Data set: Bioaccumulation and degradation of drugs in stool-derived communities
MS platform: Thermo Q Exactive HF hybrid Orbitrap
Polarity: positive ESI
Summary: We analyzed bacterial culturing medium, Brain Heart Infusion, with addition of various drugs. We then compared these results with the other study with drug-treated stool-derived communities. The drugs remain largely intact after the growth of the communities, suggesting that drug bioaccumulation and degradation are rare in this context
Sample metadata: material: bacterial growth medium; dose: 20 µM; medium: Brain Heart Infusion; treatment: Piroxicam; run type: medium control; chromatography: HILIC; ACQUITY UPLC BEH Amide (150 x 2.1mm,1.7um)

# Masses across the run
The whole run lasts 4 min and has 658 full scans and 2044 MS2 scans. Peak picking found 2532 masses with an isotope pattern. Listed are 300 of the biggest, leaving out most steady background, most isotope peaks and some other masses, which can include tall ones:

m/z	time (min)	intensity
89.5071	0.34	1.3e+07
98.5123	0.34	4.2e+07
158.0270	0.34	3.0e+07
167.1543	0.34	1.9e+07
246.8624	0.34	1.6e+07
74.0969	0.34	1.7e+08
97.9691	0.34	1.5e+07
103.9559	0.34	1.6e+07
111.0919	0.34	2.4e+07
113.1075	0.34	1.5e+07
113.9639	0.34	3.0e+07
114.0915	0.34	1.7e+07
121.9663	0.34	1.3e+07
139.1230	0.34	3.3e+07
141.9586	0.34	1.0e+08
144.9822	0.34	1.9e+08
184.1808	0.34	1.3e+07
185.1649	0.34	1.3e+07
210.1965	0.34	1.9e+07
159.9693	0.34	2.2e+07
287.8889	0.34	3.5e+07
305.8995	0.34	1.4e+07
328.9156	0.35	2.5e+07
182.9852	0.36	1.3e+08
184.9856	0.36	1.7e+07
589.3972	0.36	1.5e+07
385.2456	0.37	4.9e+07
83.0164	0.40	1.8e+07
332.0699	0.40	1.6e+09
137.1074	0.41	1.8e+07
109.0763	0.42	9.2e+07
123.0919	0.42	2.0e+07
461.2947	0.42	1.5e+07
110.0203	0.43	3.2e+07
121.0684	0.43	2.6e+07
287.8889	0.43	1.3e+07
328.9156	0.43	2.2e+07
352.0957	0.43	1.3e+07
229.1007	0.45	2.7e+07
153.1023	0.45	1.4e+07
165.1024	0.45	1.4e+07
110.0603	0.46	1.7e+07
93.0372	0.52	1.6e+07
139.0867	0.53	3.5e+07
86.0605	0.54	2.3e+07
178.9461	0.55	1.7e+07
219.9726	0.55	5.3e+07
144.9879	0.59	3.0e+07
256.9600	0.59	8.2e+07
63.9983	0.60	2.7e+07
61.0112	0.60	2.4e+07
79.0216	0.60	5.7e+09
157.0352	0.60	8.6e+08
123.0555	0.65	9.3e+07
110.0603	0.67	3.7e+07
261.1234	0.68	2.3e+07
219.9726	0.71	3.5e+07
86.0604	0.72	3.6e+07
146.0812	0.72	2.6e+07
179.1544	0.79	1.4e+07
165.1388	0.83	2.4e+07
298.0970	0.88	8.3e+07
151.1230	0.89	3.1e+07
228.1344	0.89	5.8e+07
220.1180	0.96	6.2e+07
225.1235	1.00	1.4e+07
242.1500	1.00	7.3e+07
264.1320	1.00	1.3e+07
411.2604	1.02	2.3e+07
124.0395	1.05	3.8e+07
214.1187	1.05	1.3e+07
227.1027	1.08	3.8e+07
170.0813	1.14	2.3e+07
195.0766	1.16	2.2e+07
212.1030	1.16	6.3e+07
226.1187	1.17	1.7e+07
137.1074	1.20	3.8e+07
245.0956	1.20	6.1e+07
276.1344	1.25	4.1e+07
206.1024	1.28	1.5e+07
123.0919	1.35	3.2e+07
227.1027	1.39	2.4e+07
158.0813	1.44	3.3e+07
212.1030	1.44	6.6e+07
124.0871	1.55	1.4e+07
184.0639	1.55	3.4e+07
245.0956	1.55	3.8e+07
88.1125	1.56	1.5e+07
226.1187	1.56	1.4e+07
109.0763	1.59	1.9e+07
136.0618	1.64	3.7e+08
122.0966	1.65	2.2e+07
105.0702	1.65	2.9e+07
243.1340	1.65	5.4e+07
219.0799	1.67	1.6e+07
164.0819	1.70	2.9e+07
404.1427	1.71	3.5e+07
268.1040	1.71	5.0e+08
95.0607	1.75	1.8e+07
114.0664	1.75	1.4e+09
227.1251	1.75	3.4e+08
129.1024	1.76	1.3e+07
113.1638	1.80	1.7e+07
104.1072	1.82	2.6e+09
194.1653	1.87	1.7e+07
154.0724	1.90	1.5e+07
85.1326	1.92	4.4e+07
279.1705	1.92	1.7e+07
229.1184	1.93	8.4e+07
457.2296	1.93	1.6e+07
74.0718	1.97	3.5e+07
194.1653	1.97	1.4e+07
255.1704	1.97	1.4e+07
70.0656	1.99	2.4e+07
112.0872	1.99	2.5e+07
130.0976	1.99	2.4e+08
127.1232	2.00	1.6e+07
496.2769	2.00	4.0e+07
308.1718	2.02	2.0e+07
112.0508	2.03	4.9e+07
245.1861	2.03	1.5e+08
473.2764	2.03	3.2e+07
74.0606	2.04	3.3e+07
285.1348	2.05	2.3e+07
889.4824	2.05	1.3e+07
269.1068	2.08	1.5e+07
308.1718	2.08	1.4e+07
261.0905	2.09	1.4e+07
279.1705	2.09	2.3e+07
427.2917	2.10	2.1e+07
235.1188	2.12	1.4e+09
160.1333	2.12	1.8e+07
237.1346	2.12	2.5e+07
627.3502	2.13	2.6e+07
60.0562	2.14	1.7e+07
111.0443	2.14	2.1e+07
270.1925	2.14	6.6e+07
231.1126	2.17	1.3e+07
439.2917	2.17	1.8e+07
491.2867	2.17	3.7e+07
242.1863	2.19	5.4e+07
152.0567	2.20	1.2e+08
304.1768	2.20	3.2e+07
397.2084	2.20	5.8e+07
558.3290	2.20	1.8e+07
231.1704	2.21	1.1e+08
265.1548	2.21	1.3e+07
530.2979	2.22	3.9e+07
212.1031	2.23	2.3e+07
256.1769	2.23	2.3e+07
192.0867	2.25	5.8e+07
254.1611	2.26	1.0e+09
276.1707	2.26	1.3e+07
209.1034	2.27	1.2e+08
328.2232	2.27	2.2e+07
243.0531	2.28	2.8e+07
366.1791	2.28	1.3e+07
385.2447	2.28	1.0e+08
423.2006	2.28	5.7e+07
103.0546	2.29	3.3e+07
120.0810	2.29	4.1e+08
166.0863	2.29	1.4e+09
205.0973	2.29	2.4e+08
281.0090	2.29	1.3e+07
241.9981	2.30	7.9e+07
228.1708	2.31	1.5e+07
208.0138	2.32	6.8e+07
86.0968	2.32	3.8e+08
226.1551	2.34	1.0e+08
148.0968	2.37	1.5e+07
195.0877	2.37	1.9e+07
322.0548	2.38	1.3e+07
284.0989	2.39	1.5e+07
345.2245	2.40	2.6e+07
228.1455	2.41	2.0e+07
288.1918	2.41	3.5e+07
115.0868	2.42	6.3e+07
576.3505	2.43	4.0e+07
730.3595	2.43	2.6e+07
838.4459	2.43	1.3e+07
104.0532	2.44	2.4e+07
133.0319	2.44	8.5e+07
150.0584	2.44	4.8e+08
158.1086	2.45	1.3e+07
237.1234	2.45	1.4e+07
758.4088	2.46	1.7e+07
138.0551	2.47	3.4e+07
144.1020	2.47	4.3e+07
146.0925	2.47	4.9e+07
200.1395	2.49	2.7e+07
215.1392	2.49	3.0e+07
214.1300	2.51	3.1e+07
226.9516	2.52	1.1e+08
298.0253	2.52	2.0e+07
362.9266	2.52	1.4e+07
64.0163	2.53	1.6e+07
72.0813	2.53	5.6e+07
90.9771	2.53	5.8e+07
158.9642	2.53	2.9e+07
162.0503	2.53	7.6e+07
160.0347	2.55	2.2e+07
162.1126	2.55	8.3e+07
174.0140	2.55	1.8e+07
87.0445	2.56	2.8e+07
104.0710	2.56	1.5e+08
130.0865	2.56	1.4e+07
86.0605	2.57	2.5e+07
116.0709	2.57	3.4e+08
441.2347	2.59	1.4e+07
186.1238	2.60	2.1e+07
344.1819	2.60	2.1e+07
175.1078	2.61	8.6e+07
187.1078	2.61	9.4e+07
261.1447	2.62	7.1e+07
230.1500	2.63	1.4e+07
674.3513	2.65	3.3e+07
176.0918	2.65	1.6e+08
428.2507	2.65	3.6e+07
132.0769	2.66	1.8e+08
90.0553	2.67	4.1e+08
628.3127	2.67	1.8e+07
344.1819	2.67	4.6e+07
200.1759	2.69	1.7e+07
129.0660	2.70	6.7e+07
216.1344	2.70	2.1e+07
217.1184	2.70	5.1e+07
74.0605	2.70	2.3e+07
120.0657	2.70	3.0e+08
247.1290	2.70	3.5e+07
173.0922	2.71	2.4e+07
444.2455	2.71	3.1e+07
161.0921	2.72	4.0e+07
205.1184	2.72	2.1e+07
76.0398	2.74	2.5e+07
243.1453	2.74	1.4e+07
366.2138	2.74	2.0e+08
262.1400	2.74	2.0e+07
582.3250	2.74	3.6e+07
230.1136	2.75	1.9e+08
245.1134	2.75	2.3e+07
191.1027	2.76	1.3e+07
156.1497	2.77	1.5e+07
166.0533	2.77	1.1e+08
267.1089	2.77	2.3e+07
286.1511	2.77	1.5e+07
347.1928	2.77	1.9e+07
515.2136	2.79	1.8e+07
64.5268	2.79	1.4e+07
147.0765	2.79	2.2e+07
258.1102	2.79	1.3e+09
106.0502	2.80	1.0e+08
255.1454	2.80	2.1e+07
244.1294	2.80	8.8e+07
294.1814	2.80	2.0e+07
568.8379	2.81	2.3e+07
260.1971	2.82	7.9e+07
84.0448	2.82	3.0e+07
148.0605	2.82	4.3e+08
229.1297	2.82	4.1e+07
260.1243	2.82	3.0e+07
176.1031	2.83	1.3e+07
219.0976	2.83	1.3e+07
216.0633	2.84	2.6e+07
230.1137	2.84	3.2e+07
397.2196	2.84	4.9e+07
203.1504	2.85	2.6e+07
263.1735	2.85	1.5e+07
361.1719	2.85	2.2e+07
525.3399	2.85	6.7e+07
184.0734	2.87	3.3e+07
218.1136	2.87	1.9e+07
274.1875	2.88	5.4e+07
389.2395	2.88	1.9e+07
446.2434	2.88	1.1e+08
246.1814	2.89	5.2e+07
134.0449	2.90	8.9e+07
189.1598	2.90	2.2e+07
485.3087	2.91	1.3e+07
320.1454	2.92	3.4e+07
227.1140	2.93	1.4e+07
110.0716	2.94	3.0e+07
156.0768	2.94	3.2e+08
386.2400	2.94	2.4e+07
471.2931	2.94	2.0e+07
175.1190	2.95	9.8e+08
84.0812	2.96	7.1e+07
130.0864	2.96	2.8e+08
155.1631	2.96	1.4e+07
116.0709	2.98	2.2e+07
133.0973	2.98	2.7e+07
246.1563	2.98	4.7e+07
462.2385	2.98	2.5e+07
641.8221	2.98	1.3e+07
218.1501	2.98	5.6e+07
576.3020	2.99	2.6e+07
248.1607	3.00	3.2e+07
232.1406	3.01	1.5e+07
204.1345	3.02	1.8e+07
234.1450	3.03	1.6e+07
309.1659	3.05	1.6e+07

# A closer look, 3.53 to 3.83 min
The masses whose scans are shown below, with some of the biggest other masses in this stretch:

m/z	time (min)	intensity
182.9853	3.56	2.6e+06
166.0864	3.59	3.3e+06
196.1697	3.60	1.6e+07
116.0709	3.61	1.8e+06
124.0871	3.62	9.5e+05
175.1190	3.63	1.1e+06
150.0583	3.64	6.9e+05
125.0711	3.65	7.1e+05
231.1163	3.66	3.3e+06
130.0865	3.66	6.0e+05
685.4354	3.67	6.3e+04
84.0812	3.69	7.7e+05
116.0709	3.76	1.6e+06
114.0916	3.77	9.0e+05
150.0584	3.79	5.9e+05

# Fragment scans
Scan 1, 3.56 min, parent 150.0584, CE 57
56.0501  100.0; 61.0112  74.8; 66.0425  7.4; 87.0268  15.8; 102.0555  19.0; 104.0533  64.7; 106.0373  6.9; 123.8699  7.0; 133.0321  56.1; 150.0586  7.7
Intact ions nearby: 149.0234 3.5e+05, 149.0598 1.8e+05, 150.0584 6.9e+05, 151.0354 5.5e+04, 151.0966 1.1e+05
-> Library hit: Methionine; C5H11NO2S; [M+H]+; CSCCC(N)C(=O)O. Compound class: Organic acids and derivatives > Carboxylic acids and derivatives.
Peak assignments:
56.0501 = C3H6N+ (C2H6O2S lost)
61.0112 = C2H5S+ (C3H7NO2 lost)
87.0268 = C4H7S+ (CH5NO2 lost)
102.0555 = C4H8NO2+ (CH4S lost)
104.0533 = C4H10NS+ (CH2O2 lost)
133.0321 = C5H9O2S+ (NH3 lost)
150.0586 = precursor

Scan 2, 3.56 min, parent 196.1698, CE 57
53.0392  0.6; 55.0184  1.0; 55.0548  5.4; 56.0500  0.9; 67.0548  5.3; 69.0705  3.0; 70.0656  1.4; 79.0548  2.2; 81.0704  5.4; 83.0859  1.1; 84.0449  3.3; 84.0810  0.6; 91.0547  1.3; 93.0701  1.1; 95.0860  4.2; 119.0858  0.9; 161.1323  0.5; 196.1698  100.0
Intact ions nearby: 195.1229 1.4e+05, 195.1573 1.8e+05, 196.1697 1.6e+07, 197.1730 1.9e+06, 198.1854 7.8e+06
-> C12H22NO+; most likely C12H21NO as [M+H]+. No structure assigned.
Peak assignments:
53.0392 = C4H5+
55.0184 = C3H3O+
55.0548 = C4H7+
56.0500 = C3H6N+
67.0548 = C5H7+
69.0705 = C5H9+
70.0656 = C4H8N+
79.0548 = C6H7+
81.0704 = C6H9+
83.0859 = C6H11+
84.0449 = C4H6NO+
84.0810 = C5H10N+
91.0547 = C7H7+
93.0701 = C7H9+
95.0860 = C7H11+
119.0858 = C9H11+
161.1323 = C12H17+ (H2O + NH3 lost)
196.1698 = precursor
Structure candidates for C12H21NO [M+H]+, most likely first:
5-[(E)-oct-1-enyl]pyrrolidin-2-one, CCCCCCC=CC1CCC(=O)N1, p=17%
something else, p=83%

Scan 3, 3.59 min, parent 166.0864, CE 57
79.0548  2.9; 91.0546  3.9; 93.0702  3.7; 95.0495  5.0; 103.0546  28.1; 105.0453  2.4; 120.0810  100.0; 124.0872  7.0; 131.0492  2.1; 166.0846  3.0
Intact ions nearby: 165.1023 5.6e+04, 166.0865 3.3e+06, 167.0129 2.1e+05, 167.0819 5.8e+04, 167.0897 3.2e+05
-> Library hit: Phenylalanine; C9H11NO2; [M+H]+; NC(Cc1ccccc1)C(=O)O. Class: Organic acids and derivatives > Carboxylic acids and derivatives.
Peak assignments:
79.0548 = C6H7+ (C3H5NO2 lost)
91.0546 = C7H7+ (C2H5NO2 lost)
93.0702 = C7H9+ (C2H3NO2 lost)
95.0495 = C6H7O+ (C3H5NO lost)
103.0546 = C8H7+ (CH5NO2 lost)
120.0810 = C8H10N+ (CH2O2 lost)

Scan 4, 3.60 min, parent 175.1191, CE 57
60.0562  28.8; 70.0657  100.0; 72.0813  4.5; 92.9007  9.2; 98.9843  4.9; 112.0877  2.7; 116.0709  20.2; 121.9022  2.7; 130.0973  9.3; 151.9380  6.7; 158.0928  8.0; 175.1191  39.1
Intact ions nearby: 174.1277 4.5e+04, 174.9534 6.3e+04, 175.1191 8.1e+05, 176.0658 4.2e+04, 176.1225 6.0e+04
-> Neutral formula C6H14N4O2 ([M+H]+); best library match Arginine, SMILES N=C(N)NCCCC(N)C(=O)O. No standard was run, so an isomer is possible. Compound class: Organic acids and derivatives > Carboxylic acids and derivatives.
Peak assignments:
70.0657 = C4H8N+
72.0813 = C4H10N+
112.0877 = C5H10N3+ (CH5NO2 lost)
116.0709 = C5H10NO2+ (piece *CCCC(N)C(=O)O)
130.0973 = C5H12N3O+ (CH3NO lost)
158.0928 = C6H12N3O2+ (NH3 lost)
175.1191 = precursor

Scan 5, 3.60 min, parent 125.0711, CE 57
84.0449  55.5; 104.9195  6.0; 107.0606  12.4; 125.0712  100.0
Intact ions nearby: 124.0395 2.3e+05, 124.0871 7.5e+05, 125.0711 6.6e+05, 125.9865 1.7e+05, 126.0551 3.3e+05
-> Ion formula C6H9N2O+; adduct and structure open.
Peak assignments:
84.0449 = C4H6NO+ (C2H3N lost)
107.0606 = C6H7N2+ (H2O lost)
125.0712 = precursor

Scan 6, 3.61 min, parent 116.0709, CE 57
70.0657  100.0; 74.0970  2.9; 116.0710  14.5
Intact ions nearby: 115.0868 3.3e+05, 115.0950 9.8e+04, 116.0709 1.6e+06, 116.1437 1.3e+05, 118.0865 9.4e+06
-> Ion formula C5H10NO2+; adduct and structure open. Likely class: Carboxylic acids and derivatives. May be an in-source fragment.
Peak assignments:
70.0657 = C4H8N+ (CH2O2 lost)
116.0710 = precursor

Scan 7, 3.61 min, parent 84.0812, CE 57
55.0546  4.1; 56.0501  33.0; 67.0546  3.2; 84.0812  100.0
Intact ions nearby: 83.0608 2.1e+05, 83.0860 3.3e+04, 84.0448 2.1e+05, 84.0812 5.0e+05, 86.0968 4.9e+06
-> Ion formula C5H10N+; adduct and structure open.
Peak assignments:
55.0546 = C4H7+ (CH3N lost)
56.0501 = C3H6N+ (C2H4 lost)
67.0546 = C5H7+ (NH3 lost)
84.0812 = precursor
Structure candidates, most likely first:
Prolinol, OCC1CCCN1 as [M+H-H2O]+, p=16%
piperidin-3-ol, OC1CCCNC1 as [M+H-H2O]+, p=10%
Tetrahydropyridine, C1=CNCCC1 as [M+H]+, p=5%
something else, p=69%

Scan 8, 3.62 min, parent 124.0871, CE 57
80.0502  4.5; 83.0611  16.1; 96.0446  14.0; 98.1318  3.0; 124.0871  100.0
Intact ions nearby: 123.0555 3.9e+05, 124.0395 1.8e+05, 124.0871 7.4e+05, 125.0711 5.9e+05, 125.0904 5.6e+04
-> Ion formula C6H10N3+; adduct and structure open.
Peak assignments:
80.0502 = C5H6N+ (CH4N2 lost)
83.0611 = C4H7N2+ (C2H3N lost)
124.0871 = precursor

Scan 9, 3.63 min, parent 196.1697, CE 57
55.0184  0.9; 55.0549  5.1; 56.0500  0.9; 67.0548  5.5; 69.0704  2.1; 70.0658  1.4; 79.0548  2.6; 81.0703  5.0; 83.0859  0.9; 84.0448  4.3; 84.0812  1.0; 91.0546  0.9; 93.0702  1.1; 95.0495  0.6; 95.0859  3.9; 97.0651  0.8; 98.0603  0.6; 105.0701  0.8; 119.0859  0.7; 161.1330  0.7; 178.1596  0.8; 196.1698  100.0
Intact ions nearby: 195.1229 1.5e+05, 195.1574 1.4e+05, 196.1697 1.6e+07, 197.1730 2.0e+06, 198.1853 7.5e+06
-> C12H22NO+; most likely C12H21NO as [M+H]+. No structure assigned.
Peak assignments:
55.0184 = C3H3O+
55.0549 = C4H7+
56.0500 = C3H6N+
67.0548 = C5H7+
69.0704 = C5H9+
70.0658 = C4H8N+
79.0548 = C6H7+
81.0703 = C6H9+
83.0859 = C6H11+
84.0448 = C4H6NO+
84.0812 = C5H10N+
91.0546 = C7H7+
93.0702 = C7H9+
95.0495 = C6H7O+
95.0859 = C7H11+
97.0651 = C6H9O+ (C6H13N lost)
98.0603 = C5H8NO+ (C7H14 lost)
105.0701 = C8H9+
119.0859 = C9H11+
161.1330 = C12H17+ (H2O + NH3 lost)
178.1596 = C12H20N+ (H2O lost)
196.1698 = precursor
Structure candidates for C12H21NO [M+H]+, most likely first:
5-[(E)-oct-1-enyl]pyrrolidin-2-one, CCCCCCC=CC1CCC(=O)N1, p=16%
something else, p=84%

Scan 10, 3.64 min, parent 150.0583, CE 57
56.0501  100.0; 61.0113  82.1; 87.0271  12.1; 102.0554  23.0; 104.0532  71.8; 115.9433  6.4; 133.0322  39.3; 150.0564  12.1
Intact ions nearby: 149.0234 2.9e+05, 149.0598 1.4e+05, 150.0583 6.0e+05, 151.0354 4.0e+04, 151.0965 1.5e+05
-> [M+H]+ of Methionine (C5H11NO2S); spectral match. CSCCC(N)C(=O)O No standard was run, so an isomer is possible. (Carboxylic acids and derivatives).
Peak assignments:
56.0501 = C3H6N+ (C2H6O2S lost)
61.0113 = C2H5S+ (C3H7NO2 lost)
87.0271 = C4H7S+ (CH5NO2 lost)
102.0554 = C4H8NO2+ (CH4S lost)
104.0532 = C4H10NS+ (CH2O2 lost)
133.0322 = C5H9O2S+ (NH3 lost)

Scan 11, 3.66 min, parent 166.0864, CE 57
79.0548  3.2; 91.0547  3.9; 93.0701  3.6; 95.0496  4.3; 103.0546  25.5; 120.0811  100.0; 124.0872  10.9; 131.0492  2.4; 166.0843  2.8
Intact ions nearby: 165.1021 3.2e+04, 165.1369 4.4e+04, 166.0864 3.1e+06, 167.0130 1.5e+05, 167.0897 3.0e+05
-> C9H11NO2, seen as [M+H]+. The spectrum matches Phenylalanine, NC(Cc1ccccc1)C(=O)O (MSI level 2). A positional isomer or stereoisomer could give the same spectrum. Compound class: Organic acids and derivatives > Carboxylic acids and derivatives.
Peak assignments:
79.0548 = C6H7+ (C3H5NO2 lost)
91.0547 = C7H7+ (C2H5NO2 lost)
93.0701 = C7H9+ (C2H3NO2 lost)
95.0496 = C6H7O+ (C3H5NO lost)
103.0546 = C8H7+ (CH5NO2 lost)
120.0811 = C8H10N+ (CH2O2 lost)

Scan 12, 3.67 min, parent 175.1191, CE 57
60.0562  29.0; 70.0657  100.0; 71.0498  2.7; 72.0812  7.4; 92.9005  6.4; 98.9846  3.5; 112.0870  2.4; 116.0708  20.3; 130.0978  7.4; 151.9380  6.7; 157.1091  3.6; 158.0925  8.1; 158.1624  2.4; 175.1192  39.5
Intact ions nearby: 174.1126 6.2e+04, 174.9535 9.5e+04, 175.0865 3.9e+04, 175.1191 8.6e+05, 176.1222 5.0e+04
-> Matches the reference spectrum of Arginine. Formula C6H14N4O2, ion [M+H]+, structure N=C(N)NCCCC(N)C(=O)O. (Carboxylic acids and derivatives).
Peak assignments:
70.0657 = C4H8N+
71.0498 = C4H7O+
72.0812 = C4H10N+
112.0870 = C5H10N3+ (CH5NO2 lost)
116.0708 = C5H10NO2+ (piece *CCCC(N)C(=O)O)
130.0978 = C5H12N3O+ (CH3NO lost)
158.0925 = C6H12N3O2+ (NH3 lost)
175.1192 = precursor

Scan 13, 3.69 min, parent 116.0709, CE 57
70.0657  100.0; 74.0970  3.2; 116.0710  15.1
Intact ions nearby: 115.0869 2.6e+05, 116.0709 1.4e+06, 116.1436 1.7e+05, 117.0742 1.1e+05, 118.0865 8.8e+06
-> Ion formula C5H10NO2+; adduct and structure open. Likely class: Carboxylic acids and derivatives. May be an in-source fragment.
Peak assignments:
70.0657 = C4H8N+ (CH2O2 lost)
116.0710 = precursor

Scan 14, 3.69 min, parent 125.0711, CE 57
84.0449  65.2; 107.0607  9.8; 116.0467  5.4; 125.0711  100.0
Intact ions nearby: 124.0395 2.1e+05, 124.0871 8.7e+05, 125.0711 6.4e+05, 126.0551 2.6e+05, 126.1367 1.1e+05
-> Ion formula C6H9N2O+; adduct and structure open.
Peak assignments:
84.0449 = C4H6NO+ (C2H3N lost)
107.0607 = C6H7N2+ (H2O lost)
125.0711 = precursor

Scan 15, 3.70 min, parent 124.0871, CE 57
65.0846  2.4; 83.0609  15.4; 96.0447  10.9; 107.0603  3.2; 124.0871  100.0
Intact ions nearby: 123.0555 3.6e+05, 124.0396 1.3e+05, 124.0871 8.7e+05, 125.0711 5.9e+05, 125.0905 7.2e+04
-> Ion formula C6H10N3+; adduct and structure open.
Peak assignments:
83.0609 = C4H7N2+ (C2H3N lost)
107.0603 = C6H7N2+ (NH3 lost)
124.0871 = precursor

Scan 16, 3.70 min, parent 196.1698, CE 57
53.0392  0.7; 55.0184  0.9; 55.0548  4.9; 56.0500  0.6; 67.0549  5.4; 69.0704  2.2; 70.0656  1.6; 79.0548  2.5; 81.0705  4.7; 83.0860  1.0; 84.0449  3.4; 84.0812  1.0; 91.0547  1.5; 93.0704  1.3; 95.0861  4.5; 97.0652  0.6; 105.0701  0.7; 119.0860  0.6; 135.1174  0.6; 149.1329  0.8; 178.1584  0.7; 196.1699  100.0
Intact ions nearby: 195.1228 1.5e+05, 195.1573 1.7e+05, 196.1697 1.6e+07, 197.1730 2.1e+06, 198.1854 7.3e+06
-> C12H22NO+; most likely C12H21NO as [M+H]+. No structure assigned.
Peak assignments:
53.0392 = C4H5+
55.0184 = C3H3O+
55.0548 = C4H7+
56.0500 = C3H6N+
67.0549 = C5H7+
69.0704 = C5H9+
70.0656 = C4H8N+
79.0548 = C6H7+
81.0705 = C6H9+
83.0860 = C6H11+
84.0449 = C4H6NO+
84.0812 = C5H10N+
91.0547 = C7H7+
93.0704 = C7H9+
95.0861 = C7H11+
97.0652 = C6H9O+ (C6H13N lost)
105.0701 = C8H9+
119.0860 = C9H11+
135.1174 = C10H15+ (C2H7NO lost)
149.1329 = C11H17+ (CH5NO lost)
196.1699 = precursor
Structure candidates for C12H21NO [M+H]+, most likely first:
5-[(E)-oct-1-enyl]pyrrolidin-2-one, CCCCCCC=CC1CCC(=O)N1, p=16%
something else, p=84%

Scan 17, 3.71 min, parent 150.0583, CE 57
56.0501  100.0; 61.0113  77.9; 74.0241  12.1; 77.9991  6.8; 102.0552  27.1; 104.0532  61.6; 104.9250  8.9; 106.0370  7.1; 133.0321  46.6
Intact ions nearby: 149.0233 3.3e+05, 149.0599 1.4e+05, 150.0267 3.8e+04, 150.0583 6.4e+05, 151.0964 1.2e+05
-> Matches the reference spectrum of Methionine. Formula C5H11NO2S, ion [M+H]+, structure CSCCC(N)C(=O)O. Isomers are not excluded. Belongs to Carboxylic acids and derivatives.
Peak assignments:
56.0501 = C3H6N+ (C2H6O2S lost)
61.0113 = C2H5S+ (C3H7NO2 lost)
102.0552 = C4H8NO2+ (CH4S lost)
104.0532 = C4H10NS+ (CH2O2 lost)
133.0321 = C5H9O2S+ (NH3 lost)

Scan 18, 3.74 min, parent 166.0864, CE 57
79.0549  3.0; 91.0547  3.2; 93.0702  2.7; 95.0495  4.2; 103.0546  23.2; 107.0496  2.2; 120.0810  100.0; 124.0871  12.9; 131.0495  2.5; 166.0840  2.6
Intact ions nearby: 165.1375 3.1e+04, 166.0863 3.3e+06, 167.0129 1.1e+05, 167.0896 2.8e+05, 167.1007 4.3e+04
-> C9H11NO2, seen as [M+H]+. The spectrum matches Phenylalanine, NC(Cc1ccccc1)C(=O)O (MSI level 2). Stereochemistry is not determined. Class: Organic acids and derivatives > Carboxylic acids and derivatives.
Peak assignments:
79.0549 = C6H7+ (C3H5NO2 lost)
91.0547 = C7H7+ (C2H5NO2 lost)
93.0702 = C7H9+ (C2H3NO2 lost)
103.0546 = C8H7+ (CH5NO2 lost)
107.0496 = C7H7O+ (C2H5NO lost)
120.0810 = C8H10N+ (CH2O2 lost)
131.0495 = C9H7O+ (H2O + NH3 lost)

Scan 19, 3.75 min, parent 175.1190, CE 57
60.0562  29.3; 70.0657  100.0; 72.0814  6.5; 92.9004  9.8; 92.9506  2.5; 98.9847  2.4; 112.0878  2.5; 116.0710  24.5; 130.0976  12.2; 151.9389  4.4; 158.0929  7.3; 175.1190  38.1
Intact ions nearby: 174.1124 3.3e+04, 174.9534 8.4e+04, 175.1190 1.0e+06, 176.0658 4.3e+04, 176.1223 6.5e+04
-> [M+H]+ of Arginine (C6H14N4O2); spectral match. N=C(N)NCCCC(N)C(=O)O Isomers are not excluded. Class: Organic acids and derivatives > Carboxylic acids and derivatives.
Peak assignments:
70.0657 = C4H8N+
72.0814 = C4H10N+
112.0878 = C5H10N3+ (CH5NO2 lost)
116.0710 = C5H10NO2+ (piece *CCCC(N)C(=O)O)
130.0976 = C5H12N3O+ (CH3NO lost)
158.0929 = C6H12N3O2+ (NH3 lost)
175.1190 = precursor

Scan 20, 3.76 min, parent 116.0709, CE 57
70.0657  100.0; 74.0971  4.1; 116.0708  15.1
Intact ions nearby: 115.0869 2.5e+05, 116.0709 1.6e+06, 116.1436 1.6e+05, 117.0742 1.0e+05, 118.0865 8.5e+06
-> Ion formula C5H10NO2+; adduct and structure open. Likely class: Carboxylic acids and derivatives. May be an in-source fragment.
Peak assignments:
70.0657 = C4H8N+ (CH2O2 lost)
116.0708 = precursor

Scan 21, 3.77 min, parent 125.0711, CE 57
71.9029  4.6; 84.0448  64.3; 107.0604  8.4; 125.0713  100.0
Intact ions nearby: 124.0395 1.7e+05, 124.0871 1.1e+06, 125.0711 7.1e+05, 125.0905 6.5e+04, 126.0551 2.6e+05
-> Ion formula C6H9N2O+; adduct and structure open.
Peak assignments:
84.0448 = C4H6NO+ (C2H3N lost)
107.0604 = C6H7N2+ (H2O lost)
125.0713 = precursor

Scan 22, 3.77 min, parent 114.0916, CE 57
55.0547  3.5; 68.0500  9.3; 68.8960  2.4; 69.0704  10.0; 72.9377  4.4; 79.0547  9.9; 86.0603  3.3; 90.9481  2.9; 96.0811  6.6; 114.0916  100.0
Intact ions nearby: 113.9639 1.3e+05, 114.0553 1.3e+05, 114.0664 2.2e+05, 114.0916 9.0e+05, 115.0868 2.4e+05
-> Ion formula C6H12NO+; adduct and structure open.
Peak assignments:
55.0547 = C4H7+ (C2H5NO lost)
68.0500 = C4H6N+ (C2H6O lost)
69.0704 = C5H9+ (CH3NO lost)
79.0547 = C6H7+ (H2O + NH3 lost)
86.0603 = C4H8NO+ (C2H4 lost)
96.0811 = C6H10N+ (H2O lost)
114.0916 = precursor

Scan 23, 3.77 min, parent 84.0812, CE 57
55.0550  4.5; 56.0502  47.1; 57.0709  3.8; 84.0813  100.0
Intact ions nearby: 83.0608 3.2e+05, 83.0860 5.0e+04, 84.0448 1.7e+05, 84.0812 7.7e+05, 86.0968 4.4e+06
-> Ion formula C5H10N+; adduct and structure open.
Peak assignments:
55.0550 = C4H7+ (CH3N lost)
56.0502 = C3H6N+ (C2H4 lost)
57.0709 = C4H9+ (HCN lost)
84.0813 = precursor
Structure candidates, most likely first:
Prolinol, OCC1CCCN1 as [M+H-H2O]+, p=16%
piperidin-3-ol, OC1CCCNC1 as [M+H-H2O]+, p=10%
Tetrahydropyridine, C1=CNCCC1 as [M+H]+, p=5%
something else, p=69%

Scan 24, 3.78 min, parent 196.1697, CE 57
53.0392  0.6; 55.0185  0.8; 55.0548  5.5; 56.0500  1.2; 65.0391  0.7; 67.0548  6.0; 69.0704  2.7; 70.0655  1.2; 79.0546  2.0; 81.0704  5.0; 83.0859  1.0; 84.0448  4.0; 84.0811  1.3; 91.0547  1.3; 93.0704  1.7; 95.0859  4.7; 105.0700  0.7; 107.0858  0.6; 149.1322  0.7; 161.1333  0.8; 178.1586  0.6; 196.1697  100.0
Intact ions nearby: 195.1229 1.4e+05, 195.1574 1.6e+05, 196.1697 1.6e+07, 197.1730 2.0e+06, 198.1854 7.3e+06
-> C12H22NO+; most likely C12H21NO as [M+H]+. No structure assigned.
Peak assignments:
53.0392 = C4H5+
55.0185 = C3H3O+
55.0548 = C4H7+
56.0500 = C3H6N+
65.0391 = C5H5+
67.0548 = C5H7+
69.0704 = C5H9+
70.0655 = C4H8N+
79.0546 = C6H7+
81.0704 = C6H9+
83.0859 = C6H11+
84.0448 = C4H6NO+
84.0811 = C5H10N+
91.0547 = C7H7+
93.0704 = C7H9+
95.0859 = C7H11+
105.0700 = C8H9+
107.0858 = C8H11+ (C4H11NO lost)
149.1322 = C11H17+ (CH5NO lost)
161.1333 = C12H17+ (H2O + NH3 lost)
178.1586 = C12H20N+ (H2O lost)
196.1697 = precursor
Structure candidates for C12H21NO [M+H]+, most likely first:
5-[(E)-oct-1-enyl]pyrrolidin-2-one, CCCCCCC=CC1CCC(=O)N1, p=16%
something else, p=84%

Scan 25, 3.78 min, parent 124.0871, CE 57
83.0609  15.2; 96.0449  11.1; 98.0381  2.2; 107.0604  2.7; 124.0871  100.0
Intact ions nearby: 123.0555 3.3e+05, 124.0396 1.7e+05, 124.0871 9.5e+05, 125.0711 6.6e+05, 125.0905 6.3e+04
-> Ion formula C6H10N3+; adduct and structure open.
Peak assignments:
83.0609 = C4H7N2+ (C2H3N lost)
107.0604 = C6H7N2+ (NH3 lost)
124.0871 = precursor

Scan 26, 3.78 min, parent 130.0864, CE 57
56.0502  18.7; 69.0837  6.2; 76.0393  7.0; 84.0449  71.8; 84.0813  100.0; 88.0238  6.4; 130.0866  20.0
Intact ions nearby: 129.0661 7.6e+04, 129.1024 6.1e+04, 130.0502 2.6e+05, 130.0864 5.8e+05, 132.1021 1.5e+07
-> Ion formula C6H12NO2+; adduct and structure open. Likely class: Carboxylic acids and derivatives.
Peak assignments:
56.0502 = C3H6N+ (C3H6O2 lost)
76.0393 = C2H6NO2+ (C4H6 lost)
84.0449 = C4H6NO+ (C2H6O lost)
84.0813 = C5H10N+ (CH2O2 lost)
130.0866 = precursor

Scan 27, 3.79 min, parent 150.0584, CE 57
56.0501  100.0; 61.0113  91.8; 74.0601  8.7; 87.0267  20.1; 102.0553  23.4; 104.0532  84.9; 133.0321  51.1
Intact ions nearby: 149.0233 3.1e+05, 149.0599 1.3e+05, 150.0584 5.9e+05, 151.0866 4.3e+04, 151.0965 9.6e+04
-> Methionine, C5H11NO2S, [M+H]+, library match (level 2). SMILES CSCCC(N)C(=O)O Isomers are not excluded. Belongs to Carboxylic acids and derivatives.
Peak assignments:
56.0501 = C3H6N+ (C2H6O2S lost)
61.0113 = C2H5S+ (C3H7NO2 lost)
74.0601 = C3H8NO+ (C2H4OS lost)
87.0267 = C4H7S+ (CH5NO2 lost)
102.0553 = C4H8NO2+ (CH4S lost)
104.0532 = C4H10NS+ (CH2O2 lost)
133.0321 = C5H9O2S+ (NH3 lost)

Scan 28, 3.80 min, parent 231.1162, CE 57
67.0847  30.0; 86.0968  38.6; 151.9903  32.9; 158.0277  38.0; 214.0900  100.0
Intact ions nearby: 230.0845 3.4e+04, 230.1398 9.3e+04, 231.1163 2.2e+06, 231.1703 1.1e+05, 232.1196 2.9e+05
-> Best ion formula, uncertain: C10H19N2O2S+.
Peak assignments:
86.0968 = C5H12N+
158.0277 = C6H8NO2S+ (C4H11N lost)
214.0900 = C10H16NO2S+ (NH3 lost)

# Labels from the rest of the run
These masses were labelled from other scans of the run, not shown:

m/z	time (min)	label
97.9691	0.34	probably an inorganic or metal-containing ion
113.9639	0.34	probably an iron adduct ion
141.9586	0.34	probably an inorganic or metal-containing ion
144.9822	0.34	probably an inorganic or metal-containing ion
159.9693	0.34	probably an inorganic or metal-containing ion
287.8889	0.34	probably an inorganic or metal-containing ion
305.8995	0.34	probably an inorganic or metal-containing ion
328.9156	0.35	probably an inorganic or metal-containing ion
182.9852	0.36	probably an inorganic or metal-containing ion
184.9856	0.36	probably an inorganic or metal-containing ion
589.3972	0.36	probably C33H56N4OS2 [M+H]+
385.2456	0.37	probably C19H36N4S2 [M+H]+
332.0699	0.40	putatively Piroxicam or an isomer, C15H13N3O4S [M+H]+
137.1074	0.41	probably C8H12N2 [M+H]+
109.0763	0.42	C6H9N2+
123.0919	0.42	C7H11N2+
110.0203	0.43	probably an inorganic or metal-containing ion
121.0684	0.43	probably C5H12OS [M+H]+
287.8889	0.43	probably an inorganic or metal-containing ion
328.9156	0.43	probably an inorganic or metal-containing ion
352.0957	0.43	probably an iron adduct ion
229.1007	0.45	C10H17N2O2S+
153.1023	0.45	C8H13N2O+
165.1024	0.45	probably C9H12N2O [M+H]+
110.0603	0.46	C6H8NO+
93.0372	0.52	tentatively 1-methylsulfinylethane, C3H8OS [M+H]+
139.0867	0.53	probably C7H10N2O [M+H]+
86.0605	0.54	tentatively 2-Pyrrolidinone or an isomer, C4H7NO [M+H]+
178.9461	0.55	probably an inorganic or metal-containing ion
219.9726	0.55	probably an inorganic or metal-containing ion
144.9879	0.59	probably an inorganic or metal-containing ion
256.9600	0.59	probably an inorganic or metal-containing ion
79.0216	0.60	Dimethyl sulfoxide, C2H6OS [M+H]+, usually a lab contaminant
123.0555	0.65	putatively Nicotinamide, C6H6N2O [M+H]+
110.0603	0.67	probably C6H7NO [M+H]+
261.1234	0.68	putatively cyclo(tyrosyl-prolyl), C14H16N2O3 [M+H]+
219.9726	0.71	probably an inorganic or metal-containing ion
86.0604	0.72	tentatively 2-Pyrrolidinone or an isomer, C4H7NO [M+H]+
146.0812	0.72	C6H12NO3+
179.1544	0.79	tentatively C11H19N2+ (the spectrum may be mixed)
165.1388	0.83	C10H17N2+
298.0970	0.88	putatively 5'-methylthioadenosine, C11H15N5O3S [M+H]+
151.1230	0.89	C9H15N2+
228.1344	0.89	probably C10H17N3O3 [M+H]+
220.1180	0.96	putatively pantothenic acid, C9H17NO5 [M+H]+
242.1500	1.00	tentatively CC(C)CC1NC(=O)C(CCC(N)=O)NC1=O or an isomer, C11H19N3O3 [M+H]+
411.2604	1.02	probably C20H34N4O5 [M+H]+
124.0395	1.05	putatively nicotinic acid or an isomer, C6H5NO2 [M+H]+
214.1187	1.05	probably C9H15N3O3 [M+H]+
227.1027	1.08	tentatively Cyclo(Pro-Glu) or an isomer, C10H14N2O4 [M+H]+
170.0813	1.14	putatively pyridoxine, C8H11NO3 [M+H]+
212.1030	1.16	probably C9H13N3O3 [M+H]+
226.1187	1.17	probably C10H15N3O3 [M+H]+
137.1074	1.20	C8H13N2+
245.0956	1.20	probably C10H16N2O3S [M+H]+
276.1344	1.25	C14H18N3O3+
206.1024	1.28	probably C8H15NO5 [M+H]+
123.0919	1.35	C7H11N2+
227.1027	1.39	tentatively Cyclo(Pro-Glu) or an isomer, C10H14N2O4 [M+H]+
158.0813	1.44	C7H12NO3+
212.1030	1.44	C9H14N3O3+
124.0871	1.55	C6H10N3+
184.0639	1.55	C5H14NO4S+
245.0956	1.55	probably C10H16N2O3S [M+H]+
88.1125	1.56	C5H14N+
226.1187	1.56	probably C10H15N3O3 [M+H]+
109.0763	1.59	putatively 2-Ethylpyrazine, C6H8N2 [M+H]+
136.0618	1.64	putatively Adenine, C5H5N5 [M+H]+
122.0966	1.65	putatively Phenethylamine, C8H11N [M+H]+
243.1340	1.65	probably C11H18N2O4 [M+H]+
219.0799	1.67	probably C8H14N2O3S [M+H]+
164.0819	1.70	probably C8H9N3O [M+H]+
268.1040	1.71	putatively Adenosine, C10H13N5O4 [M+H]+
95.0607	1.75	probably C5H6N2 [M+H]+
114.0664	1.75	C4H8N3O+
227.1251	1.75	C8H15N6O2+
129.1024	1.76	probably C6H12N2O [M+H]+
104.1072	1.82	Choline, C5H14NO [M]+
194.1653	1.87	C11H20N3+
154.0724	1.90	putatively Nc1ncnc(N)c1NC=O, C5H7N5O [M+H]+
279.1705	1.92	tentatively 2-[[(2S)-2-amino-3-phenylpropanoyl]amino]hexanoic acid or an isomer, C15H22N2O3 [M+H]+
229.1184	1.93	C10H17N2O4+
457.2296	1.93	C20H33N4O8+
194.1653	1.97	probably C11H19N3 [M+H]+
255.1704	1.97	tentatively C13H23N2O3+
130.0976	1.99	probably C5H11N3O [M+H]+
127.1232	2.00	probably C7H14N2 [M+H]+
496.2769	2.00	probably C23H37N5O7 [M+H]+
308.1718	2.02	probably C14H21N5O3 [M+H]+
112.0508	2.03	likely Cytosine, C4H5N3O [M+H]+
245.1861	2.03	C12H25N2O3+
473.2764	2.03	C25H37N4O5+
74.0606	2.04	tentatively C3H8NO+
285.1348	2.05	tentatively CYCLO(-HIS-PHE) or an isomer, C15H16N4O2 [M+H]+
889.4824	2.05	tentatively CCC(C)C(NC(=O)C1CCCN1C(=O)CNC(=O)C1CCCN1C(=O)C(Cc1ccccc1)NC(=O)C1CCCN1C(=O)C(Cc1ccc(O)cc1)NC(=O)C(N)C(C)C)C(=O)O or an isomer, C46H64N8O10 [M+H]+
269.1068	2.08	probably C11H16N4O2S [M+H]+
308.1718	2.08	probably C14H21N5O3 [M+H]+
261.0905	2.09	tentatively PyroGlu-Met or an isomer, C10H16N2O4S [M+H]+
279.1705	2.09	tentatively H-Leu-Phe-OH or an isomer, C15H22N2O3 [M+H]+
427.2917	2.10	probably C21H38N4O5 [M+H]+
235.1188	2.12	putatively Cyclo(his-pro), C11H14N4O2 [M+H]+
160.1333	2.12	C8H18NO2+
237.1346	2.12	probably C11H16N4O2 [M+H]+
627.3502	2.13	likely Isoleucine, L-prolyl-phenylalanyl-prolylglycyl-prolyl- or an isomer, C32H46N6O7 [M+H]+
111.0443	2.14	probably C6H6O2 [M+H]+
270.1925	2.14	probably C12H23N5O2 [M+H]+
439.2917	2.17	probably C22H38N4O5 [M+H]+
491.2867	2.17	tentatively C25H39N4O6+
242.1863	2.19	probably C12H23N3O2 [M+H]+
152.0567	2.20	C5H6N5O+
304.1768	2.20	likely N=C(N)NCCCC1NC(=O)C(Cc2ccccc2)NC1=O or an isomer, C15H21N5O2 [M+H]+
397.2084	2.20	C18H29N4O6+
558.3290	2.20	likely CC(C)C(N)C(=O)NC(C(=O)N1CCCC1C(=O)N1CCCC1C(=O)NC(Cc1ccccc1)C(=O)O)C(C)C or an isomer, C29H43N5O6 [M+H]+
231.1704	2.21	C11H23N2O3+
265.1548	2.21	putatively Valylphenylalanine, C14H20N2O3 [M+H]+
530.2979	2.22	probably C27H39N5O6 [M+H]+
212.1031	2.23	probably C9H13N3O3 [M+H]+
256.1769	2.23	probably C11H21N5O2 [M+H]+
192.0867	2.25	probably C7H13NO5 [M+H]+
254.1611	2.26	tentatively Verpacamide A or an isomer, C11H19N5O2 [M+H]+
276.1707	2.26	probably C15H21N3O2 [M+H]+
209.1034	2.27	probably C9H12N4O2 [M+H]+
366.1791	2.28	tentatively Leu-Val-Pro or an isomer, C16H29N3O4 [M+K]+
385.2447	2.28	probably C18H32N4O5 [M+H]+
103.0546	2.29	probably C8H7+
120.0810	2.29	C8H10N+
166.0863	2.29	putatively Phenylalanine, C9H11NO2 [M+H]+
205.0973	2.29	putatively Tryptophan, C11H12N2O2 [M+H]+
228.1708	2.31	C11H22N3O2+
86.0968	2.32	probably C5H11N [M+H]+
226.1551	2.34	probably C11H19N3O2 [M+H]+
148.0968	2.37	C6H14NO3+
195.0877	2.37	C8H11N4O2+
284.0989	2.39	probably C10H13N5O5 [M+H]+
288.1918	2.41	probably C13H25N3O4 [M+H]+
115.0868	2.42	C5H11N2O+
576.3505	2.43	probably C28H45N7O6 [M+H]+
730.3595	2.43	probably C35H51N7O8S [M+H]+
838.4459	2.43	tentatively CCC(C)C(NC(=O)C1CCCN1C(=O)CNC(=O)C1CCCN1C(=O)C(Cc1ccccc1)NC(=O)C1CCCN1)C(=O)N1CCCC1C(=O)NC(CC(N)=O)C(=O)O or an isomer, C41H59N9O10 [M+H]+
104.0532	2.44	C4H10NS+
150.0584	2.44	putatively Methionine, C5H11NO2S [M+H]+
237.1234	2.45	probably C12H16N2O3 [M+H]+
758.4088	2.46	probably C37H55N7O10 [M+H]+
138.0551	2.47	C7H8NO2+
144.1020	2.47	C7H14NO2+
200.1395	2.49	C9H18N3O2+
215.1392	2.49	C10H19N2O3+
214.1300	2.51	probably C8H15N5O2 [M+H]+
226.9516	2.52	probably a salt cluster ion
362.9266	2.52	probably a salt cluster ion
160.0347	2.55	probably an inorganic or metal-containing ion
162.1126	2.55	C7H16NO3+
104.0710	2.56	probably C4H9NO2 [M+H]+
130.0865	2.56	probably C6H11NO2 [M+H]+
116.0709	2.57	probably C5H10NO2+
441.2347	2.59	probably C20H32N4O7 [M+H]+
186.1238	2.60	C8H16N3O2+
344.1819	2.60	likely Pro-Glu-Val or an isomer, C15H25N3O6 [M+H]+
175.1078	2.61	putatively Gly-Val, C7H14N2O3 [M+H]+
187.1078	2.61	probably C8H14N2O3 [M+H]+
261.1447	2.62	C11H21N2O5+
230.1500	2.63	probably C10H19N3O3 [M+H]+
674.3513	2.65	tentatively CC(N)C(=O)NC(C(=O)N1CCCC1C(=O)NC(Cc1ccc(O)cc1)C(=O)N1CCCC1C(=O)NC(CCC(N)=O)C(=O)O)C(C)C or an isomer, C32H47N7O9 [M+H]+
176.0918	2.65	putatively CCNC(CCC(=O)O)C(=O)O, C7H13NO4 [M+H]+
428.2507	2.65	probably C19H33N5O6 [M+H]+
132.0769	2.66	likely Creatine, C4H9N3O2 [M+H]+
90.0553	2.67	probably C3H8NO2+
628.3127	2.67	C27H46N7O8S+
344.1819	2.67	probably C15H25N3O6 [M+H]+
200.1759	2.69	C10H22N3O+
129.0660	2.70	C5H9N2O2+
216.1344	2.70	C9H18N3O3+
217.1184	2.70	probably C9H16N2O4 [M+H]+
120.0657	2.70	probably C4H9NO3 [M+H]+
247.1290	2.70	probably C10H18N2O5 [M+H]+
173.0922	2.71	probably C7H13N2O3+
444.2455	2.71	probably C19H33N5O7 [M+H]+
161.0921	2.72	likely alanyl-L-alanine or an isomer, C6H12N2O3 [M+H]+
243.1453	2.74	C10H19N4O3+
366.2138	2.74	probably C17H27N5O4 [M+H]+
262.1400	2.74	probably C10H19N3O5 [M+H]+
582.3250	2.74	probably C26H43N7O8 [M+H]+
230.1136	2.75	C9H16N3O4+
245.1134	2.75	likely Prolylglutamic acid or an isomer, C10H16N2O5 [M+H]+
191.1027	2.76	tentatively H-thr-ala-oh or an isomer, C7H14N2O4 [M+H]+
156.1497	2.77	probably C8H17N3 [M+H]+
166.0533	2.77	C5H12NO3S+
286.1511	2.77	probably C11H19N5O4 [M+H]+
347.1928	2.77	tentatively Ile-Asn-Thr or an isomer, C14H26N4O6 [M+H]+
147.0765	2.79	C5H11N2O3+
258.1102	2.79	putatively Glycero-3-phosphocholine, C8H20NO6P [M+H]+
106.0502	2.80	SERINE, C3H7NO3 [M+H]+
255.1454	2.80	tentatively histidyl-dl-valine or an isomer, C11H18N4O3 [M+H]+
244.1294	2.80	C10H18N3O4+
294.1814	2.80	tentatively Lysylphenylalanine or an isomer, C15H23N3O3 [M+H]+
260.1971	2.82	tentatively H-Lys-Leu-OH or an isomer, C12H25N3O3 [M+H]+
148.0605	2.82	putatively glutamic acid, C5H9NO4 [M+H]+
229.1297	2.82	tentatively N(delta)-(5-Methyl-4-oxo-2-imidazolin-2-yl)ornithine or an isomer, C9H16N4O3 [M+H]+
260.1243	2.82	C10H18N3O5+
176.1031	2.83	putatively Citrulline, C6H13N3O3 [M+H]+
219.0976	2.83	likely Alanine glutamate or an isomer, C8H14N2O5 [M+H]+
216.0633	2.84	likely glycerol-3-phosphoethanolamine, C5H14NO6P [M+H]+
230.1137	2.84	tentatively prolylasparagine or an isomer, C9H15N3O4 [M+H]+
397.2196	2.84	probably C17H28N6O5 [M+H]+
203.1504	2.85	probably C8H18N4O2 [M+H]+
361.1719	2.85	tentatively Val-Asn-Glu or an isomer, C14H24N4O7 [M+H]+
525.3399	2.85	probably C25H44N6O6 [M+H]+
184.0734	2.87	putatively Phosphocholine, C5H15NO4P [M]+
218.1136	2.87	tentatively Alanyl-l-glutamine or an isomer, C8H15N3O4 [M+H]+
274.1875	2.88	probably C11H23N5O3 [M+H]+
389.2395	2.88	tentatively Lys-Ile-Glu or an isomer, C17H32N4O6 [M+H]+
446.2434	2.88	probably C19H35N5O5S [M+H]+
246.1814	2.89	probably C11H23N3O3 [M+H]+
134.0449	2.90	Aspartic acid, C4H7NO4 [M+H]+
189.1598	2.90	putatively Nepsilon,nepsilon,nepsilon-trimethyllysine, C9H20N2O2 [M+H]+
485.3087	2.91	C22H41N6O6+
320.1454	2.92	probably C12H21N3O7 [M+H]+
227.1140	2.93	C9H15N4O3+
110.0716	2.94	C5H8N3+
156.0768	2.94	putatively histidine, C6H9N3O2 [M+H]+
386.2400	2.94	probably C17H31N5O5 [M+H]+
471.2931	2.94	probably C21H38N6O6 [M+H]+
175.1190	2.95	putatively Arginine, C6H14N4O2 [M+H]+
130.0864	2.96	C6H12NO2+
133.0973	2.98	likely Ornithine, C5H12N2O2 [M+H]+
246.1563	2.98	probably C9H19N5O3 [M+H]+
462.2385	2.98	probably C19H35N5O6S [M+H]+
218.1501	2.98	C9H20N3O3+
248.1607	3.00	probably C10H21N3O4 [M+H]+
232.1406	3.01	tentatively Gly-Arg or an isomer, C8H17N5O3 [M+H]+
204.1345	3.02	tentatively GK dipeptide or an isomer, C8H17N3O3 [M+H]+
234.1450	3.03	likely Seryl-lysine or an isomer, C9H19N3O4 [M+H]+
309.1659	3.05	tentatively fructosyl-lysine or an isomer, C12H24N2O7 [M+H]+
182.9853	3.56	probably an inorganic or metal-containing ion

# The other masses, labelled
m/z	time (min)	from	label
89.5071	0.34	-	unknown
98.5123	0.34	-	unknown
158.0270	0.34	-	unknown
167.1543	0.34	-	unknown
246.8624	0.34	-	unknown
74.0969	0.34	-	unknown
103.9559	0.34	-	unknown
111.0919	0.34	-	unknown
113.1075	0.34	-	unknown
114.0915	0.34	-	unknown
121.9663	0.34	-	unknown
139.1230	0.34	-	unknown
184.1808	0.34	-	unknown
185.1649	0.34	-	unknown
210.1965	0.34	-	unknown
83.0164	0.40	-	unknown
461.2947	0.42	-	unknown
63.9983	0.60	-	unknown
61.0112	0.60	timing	probably [M+H-H2O]+ of the molecule that gives 79.0216 (Dimethyl sulfoxide), usually a lab contaminant
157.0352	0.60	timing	probably [2M+H]+ of the molecule that gives 79.0216 (Dimethyl sulfoxide), usually a lab contaminant
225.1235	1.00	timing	probably [M+H-NH3]+ of the molecule that gives 242.1500 (tentatively CC(C)CC1NC(=O)C(CCC(N)=O)NC1=O or an isomer)
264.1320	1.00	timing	probably [M+Na]+ of the molecule that gives 242.1500 (tentatively CC(C)CC1NC(=O)C(CCC(N)=O)NC1=O or an isomer)
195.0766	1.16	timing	probably [M+H-NH3]+ of the molecule that gives 212.1030 (C9H13N3O3)
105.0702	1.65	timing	probably [M+H-NH3]+ of the molecule that gives 122.0966 (putatively Phenethylamine)
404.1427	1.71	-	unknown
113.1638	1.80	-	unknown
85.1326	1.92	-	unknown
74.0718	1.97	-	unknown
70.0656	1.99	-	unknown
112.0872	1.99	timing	probably [M+H-H2O]+ of the molecule that gives 130.0976 (C5H11N3O)
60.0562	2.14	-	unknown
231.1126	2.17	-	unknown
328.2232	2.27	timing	probably [M+H]+ of the molecule that gives 366.1791 (tentatively Leu-Val-Pro or an isomer)
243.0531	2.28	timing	probably [M+K]+ of the molecule that gives 205.0973 (putatively Tryptophan)
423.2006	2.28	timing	probably [M+K]+ of the molecule that gives 385.2447 (C18H32N4O5)
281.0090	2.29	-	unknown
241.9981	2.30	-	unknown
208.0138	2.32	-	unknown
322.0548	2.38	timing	probably [M+K]+ of the molecule that gives 284.0989 (C10H13N5O5)
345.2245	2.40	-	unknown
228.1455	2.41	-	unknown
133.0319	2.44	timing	probably [M+H-NH3]+ of the molecule that gives 150.0584 (putatively Methionine)
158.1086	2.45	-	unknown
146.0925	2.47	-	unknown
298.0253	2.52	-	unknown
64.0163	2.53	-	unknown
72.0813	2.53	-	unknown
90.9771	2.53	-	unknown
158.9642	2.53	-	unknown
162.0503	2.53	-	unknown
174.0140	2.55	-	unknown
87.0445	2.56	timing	probably [M+H-NH3]+ of the molecule that gives 104.0710 (C4H9NO2)
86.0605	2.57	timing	probably [M+H-H2O]+ of the molecule that gives 104.0710 (C4H9NO2)
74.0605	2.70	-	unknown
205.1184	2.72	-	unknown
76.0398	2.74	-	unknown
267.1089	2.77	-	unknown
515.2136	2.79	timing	probably [2M+H]+ of the molecule that gives 258.1102 (putatively Glycero-3-phosphocholine)
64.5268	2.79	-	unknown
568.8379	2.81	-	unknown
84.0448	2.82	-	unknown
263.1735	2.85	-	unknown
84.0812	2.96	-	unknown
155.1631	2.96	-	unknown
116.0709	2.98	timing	probably [M+H-NH3]+ of the molecule that gives 133.0973 (likely Ornithine)
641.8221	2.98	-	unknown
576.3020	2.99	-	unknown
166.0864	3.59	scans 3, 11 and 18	putatively Phenylalanine, C9H11NO2 [M+H]+
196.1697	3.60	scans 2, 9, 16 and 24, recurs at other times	probably C12H21NO [M+H]+ (perhaps background, or a peak's tail)
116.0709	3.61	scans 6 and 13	C5H10NO2+
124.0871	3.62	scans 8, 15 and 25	C6H10N3+
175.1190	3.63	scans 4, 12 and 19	putatively Arginine, C6H14N4O2 [M+H]+
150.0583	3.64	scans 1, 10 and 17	putatively Methionine, C5H11NO2S [M+H]+
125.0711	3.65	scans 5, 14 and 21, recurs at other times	C6H9N2O+ (perhaps background, or a peak's tail)
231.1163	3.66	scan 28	tentatively C10H19N2O2S+
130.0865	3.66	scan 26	C6H12NO2+
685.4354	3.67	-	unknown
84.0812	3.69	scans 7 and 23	C5H10N+
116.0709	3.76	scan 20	C5H10NO2+
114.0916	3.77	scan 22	C6H12NO+
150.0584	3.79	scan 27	putatively Methionine, C5H11NO2S [M+H]+

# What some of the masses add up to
- At 0.60 min, 3 masses probably come from one molecule, Dimethyl sulfoxide (C2H6OS), usually a lab contaminant: 79.0216 [M+H]+, 61.0112 [M+H-H2O]+ and 157.0352 [2M+H]+.
- At 1.00 min, 3 masses probably come from one molecule, tentatively CC(C)CC1NC(=O)C(CCC(N)=O)NC1=O or an isomer (C11H19N3O3): 242.1500 [M+H]+, 264.1320 [M+Na]+ and 225.1235 [M+H-NH3]+.
- At 1.16 min, 2 masses probably come from one molecule, C9H13N3O3: 212.1030 [M+H]+ and 195.0766 [M+H-NH3]+.
- At 1.65 min, 2 masses probably come from one molecule, putatively Phenethylamine (C8H11N): 122.0966 [M+H]+ and 105.0702 [M+H-NH3]+.
- At 1.99 min, 2 masses probably come from one molecule, C5H11N3O: 130.0976 [M+H]+ and 112.0872 [M+H-H2O]+.
- At 2.28 min, 2 masses probably come from one molecule, tentatively Leu-Val-Pro or an isomer (C16H29N3O4): 366.1791 [M+K]+ and 328.2232 [M+H]+.
- At 2.28 min, 2 masses probably come from one molecule, C18H32N4O5: 385.2447 [M+H]+ and 423.2006 [M+K]+.
- At 2.29 min, 2 masses probably come from one molecule, putatively Tryptophan (C11H12N2O2): 205.0973 [M+H]+ and 243.0531 [M+K]+.
- At 2.39 min, 2 masses probably come from one molecule, C10H13N5O5: 284.0989 [M+H]+ and 322.0548 [M+K]+.
- At 2.44 min, 2 masses probably come from one molecule, putatively Methionine (C5H11NO2S): 150.0584 [M+H]+ and 133.0319 [M+H-NH3]+.
- At 2.56 min, 3 masses probably come from one molecule, C4H9NO2: 104.0710 [M+H]+, 86.0605 [M+H-H2O]+ and 87.0445 [M+H-NH3]+.
- At 2.79 min, 2 masses probably come from one molecule, putatively Glycero-3-phosphocholine (C8H20NO6P): 258.1102 [M+H]+ and 515.2136 [2M+H]+.
- At 2.98 min, 2 masses probably come from one molecule, likely Ornithine (C5H12N2O2): 133.0973 [M+H]+ and 116.0709 [M+H-NH3]+.